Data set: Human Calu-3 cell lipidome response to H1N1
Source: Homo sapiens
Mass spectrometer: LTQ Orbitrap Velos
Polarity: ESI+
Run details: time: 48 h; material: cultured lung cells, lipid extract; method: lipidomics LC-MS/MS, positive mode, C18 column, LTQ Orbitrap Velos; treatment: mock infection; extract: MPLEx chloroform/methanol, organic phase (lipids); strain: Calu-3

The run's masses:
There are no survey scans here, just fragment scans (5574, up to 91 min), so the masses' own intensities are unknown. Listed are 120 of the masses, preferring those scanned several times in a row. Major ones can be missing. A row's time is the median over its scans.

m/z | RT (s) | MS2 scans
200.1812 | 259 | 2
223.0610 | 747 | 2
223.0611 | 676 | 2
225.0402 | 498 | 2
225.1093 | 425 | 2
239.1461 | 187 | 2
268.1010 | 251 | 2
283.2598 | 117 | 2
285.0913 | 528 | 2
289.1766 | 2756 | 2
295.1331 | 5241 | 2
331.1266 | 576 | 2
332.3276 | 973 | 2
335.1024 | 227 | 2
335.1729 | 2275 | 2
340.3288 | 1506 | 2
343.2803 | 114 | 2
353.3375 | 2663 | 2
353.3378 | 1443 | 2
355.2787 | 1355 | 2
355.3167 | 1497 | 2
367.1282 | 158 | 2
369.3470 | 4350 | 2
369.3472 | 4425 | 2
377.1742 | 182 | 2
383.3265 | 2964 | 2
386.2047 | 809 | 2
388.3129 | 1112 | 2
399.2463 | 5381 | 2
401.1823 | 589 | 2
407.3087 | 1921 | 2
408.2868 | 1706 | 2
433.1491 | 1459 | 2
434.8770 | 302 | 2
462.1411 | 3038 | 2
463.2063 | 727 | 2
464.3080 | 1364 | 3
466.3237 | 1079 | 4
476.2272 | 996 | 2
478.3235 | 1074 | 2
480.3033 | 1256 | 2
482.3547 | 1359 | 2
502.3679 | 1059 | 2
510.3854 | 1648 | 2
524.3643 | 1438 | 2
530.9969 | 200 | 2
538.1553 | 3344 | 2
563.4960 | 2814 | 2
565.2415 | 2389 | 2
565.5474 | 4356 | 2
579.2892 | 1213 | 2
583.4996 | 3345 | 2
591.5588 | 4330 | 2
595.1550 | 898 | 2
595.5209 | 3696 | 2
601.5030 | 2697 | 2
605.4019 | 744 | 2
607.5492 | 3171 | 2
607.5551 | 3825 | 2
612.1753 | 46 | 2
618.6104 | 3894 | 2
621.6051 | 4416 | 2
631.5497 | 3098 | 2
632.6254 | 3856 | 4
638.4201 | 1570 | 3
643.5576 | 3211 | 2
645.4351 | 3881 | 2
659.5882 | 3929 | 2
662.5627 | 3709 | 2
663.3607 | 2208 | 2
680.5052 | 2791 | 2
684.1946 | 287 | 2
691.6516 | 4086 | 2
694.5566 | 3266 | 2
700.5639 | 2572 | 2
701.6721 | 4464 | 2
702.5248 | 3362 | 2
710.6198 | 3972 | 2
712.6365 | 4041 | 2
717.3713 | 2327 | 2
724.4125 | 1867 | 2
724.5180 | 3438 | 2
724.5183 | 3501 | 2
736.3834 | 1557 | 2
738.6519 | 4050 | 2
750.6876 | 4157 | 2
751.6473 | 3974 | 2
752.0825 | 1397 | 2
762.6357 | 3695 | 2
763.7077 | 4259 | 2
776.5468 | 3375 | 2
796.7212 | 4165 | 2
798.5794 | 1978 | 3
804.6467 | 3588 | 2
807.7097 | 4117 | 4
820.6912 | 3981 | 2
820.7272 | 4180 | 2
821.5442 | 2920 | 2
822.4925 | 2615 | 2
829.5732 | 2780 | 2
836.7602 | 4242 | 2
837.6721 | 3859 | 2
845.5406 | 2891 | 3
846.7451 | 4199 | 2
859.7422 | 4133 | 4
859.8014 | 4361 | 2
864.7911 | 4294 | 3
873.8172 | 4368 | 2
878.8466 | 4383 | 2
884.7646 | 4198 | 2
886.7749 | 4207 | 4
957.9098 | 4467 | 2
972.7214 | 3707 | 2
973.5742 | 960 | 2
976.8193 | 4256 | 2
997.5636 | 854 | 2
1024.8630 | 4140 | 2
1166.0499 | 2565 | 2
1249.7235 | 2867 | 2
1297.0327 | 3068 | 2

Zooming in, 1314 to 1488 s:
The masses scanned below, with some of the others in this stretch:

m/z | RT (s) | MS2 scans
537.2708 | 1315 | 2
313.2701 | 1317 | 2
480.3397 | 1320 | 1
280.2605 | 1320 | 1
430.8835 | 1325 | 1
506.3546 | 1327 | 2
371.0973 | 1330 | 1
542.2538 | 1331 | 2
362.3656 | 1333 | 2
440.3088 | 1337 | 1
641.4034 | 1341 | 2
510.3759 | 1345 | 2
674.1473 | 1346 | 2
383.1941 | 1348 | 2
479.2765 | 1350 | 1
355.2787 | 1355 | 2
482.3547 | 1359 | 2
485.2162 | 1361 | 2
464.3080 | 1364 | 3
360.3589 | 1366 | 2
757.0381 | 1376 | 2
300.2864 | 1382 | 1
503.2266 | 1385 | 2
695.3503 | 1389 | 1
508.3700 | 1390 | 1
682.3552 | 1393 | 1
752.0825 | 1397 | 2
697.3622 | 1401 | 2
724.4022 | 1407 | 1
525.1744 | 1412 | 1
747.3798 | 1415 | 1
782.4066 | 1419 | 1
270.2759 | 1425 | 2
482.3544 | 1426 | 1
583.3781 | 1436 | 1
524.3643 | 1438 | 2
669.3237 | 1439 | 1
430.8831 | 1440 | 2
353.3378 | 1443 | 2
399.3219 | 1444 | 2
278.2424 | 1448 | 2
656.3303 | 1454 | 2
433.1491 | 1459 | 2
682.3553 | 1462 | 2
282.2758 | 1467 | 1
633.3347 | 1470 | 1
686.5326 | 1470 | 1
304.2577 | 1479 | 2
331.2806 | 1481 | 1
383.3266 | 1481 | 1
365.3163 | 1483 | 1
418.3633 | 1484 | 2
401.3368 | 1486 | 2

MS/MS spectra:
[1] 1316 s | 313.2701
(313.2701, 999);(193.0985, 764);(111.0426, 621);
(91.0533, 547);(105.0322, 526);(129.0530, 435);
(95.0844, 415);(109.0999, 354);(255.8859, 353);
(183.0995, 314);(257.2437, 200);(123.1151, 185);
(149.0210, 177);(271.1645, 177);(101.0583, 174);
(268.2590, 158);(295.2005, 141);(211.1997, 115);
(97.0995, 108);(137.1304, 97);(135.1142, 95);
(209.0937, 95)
Low-mass fragments fit 91.0533 C7H7+. Possible markers: 91.0533 (benzyl or tropylium).

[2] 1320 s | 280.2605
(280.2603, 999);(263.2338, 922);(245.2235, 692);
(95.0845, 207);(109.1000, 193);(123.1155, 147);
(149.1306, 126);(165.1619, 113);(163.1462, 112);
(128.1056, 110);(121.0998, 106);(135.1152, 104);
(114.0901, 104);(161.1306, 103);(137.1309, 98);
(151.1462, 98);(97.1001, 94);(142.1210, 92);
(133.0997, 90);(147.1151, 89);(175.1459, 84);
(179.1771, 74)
Precursor loses NH3 to 263.2338, H2O + NH3 to 245.2235.

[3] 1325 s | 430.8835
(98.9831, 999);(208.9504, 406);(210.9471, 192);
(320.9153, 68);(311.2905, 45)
Reads as inorganic or metal-containing ion.

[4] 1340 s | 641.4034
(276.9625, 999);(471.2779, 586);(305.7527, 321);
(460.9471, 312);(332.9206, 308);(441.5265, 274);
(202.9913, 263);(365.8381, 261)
Tentative composition C36H58NaO8+. A better scan would help confirm this.

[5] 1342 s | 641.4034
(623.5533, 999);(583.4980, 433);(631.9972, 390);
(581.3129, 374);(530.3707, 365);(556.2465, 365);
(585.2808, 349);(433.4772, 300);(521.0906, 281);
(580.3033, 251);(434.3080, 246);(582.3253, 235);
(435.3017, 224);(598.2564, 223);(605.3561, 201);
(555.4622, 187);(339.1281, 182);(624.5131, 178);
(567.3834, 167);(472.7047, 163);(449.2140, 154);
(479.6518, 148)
Tentative composition C36H58NaO8+. A better scan would help confirm this.

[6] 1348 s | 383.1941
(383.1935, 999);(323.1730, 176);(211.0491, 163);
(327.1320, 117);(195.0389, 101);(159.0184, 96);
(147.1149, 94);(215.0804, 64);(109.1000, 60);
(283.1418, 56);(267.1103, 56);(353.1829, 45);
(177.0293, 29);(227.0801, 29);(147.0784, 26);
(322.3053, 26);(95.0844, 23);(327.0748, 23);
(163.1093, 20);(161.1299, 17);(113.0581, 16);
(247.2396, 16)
Precursor loses CH2O to 353.1829, C4H8 to 327.1320, C2H4O2 to 323.1730.

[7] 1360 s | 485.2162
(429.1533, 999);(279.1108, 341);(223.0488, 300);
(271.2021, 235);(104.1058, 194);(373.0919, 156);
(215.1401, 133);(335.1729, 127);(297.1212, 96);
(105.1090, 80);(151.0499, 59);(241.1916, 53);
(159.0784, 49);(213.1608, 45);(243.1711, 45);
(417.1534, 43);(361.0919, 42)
Tentative composition C25H34NaO8+. A better scan would help confirm this.
Annotated peaks:
  159.0784 C9H12NaO+
  215.1401 C13H20NaO+
  243.1711 C15H24NaO+
  271.2021 C17H28NaO+
  429.1533 C21H26NaO8+ (loss of C4H8)

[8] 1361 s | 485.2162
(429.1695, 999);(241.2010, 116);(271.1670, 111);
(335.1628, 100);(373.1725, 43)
Tentative composition C25H34NaO8+. A better scan would help confirm this.

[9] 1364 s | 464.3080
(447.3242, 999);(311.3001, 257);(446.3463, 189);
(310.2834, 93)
Tentative composition C20H42N5O7+. Much of the strong signal is not assigned to this ion.

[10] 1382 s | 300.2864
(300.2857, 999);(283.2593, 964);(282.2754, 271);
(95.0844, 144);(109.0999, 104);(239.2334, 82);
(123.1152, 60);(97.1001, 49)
Precursor loses NH3 to 283.2593, H2O to 282.2754.

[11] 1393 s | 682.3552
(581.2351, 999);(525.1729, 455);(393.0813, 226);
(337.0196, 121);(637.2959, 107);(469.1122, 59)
Tentative formulas, best first: C36H53NNaO10+ 0.21. Precursor loses C2H7N to 637.2959.

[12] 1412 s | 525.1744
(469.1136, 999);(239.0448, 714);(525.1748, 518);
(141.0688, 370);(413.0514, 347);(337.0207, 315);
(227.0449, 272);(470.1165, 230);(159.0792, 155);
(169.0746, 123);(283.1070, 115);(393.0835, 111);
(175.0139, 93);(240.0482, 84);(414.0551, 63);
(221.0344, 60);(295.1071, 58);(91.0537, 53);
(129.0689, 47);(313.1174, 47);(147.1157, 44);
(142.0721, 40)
Precursor loses C4H8 to 469.1136. Low-mass fragments fit 91.0537 C7H7+.

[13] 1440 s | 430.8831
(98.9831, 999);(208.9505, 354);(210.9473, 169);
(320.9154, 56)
Reads as inorganic or metal-containing ion.

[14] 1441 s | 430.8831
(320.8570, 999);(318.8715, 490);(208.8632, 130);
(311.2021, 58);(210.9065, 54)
Reads as inorganic or metal-containing ion. A better scan would help confirm this.

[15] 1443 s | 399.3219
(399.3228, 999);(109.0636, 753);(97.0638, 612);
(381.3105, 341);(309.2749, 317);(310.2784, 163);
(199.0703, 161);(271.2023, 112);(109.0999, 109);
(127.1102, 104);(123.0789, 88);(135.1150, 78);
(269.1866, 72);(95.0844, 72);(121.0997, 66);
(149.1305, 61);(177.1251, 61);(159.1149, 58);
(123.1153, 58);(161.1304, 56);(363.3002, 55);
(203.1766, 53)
Tentative composition C22H43N2O4+. This spectrum alone may not be enough to confirm it.

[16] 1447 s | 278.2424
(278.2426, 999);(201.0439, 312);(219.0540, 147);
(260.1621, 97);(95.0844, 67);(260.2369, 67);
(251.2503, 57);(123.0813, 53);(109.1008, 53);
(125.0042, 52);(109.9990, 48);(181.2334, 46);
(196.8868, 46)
Not annotated.

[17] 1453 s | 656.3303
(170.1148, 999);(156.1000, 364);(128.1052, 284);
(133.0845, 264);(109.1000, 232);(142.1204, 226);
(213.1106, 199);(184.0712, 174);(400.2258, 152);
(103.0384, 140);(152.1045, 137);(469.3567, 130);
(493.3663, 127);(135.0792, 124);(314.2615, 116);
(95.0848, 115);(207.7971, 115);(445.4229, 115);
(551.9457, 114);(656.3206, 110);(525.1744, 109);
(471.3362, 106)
Low-mass fragments fit 103.0384 C4H7O3+, 95.0848 C7H11+.

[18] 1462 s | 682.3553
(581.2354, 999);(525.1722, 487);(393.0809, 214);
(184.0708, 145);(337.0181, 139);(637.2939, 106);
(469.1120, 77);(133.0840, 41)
Tentative formulas, best first: C33H52N3O12+ 0.09.

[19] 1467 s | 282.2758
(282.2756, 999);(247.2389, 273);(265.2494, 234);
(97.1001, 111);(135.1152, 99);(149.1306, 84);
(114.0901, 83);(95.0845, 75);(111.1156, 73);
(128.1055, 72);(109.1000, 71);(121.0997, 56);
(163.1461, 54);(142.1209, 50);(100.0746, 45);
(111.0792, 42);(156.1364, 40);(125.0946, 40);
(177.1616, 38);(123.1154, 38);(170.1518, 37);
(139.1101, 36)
Precursor loses NH3 to 265.2494, H2O + NH3 to 247.2389.

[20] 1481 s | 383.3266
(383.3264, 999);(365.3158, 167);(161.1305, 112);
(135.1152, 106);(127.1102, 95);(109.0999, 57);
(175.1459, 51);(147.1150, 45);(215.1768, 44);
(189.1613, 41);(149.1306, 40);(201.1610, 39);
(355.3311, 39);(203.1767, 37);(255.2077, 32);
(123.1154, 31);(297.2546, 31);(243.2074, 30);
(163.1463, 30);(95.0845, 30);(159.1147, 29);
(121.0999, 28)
Precursor loses H2O to 365.3158, CO to 355.3311.

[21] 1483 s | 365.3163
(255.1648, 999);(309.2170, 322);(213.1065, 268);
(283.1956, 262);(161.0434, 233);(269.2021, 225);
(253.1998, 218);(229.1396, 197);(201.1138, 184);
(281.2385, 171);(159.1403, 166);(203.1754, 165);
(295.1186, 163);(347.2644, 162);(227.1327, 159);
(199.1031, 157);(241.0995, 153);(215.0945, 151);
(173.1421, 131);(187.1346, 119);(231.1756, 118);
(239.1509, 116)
Tentative composition C22H41N2O2+. Much of the strong signal is not assigned to this ion.

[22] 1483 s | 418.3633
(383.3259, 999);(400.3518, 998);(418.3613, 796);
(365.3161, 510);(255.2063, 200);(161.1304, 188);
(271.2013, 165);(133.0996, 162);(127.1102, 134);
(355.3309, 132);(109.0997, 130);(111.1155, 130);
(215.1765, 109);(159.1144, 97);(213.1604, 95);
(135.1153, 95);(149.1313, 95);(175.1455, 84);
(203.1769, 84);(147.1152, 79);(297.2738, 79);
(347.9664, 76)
Tentative formulas, best first: C22H48N3O4+ 0.89. If right, neutral C22H47N3O4, [M+H]+. Assuming C22H48N3O4+: assigned product ions: 400.3518 C22H46N3O3+, 383.3259 C22H43N2O3+, 365.3161 C22H41N2O2+, 355.3309 C21H43N2O2+, 215.1765 C11H23N2O2+, 213.1604 C11H21N2O2+. Precursor loses H2O to 400.3518, H2O + NH3 to 383.3259.

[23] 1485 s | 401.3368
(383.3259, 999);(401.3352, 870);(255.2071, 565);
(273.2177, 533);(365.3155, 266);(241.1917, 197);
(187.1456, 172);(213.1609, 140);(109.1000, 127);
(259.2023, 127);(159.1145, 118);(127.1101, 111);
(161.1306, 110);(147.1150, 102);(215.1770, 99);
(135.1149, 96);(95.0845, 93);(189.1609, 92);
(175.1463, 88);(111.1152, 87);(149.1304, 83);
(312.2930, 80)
Tentative formulas, best first: C22H45N2O4+ 0.88. If right, neutral C22H44N2O4, [M+H]+. Assuming C22H45N2O4+: fragments: 383.3259 C22H43N2O3+, 365.3155 C22H41N2O2+, 273.2177 C14H29N2O3+, 259.2023 C13H27N2O3+, 255.2071 C14H27N2O2+, 241.1917 C13H25N2O2+, 213.1609 C11H21N2O2+, 95.0845 C7H11+. Precursor loses H2O to 383.3259, 2 H2O to 365.3155.

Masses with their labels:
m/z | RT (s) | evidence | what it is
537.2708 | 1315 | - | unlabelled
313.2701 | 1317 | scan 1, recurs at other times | unlabelled (perhaps background, or a peak's tail)
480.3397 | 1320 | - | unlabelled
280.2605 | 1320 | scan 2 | unlabelled
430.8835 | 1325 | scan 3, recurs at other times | probably an inorganic or metal-containing ion (perhaps background, or a peak's tail)
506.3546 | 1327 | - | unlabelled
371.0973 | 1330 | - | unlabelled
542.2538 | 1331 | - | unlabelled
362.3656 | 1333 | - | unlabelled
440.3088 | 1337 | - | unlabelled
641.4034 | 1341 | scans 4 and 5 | tentatively C36H58NaO8+
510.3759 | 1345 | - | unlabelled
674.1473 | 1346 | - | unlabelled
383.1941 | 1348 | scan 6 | unlabelled
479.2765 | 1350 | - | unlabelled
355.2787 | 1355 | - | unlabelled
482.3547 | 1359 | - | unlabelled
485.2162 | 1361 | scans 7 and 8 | tentatively C25H34NaO8+
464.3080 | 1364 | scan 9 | tentatively C20H42N5O7+ (the spectrum may be mixed)
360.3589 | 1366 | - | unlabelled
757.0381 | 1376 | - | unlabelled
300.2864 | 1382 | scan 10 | unlabelled
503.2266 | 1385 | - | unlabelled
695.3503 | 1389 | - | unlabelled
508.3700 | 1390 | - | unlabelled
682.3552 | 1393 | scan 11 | unlabelled
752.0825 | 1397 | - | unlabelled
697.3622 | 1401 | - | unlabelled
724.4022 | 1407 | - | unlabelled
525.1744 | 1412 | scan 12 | unlabelled
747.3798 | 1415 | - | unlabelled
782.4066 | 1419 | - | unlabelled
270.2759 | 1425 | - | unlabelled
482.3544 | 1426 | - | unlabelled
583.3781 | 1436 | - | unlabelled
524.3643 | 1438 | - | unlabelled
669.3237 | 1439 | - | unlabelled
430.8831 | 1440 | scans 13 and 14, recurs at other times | probably an inorganic or metal-containing ion (perhaps background, or a peak's tail)
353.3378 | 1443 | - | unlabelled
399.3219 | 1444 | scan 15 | tentatively C22H43N2O4+
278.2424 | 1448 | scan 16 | unlabelled
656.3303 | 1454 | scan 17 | unlabelled
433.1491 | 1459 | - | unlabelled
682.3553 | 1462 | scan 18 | unlabelled
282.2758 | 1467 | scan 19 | unlabelled
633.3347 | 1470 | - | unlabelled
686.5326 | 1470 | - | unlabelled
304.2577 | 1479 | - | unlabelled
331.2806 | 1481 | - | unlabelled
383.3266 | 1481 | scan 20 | unlabelled
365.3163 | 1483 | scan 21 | tentatively C22H41N2O2+ (the spectrum may be mixed)
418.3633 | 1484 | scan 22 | unlabelled
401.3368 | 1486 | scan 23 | unlabelled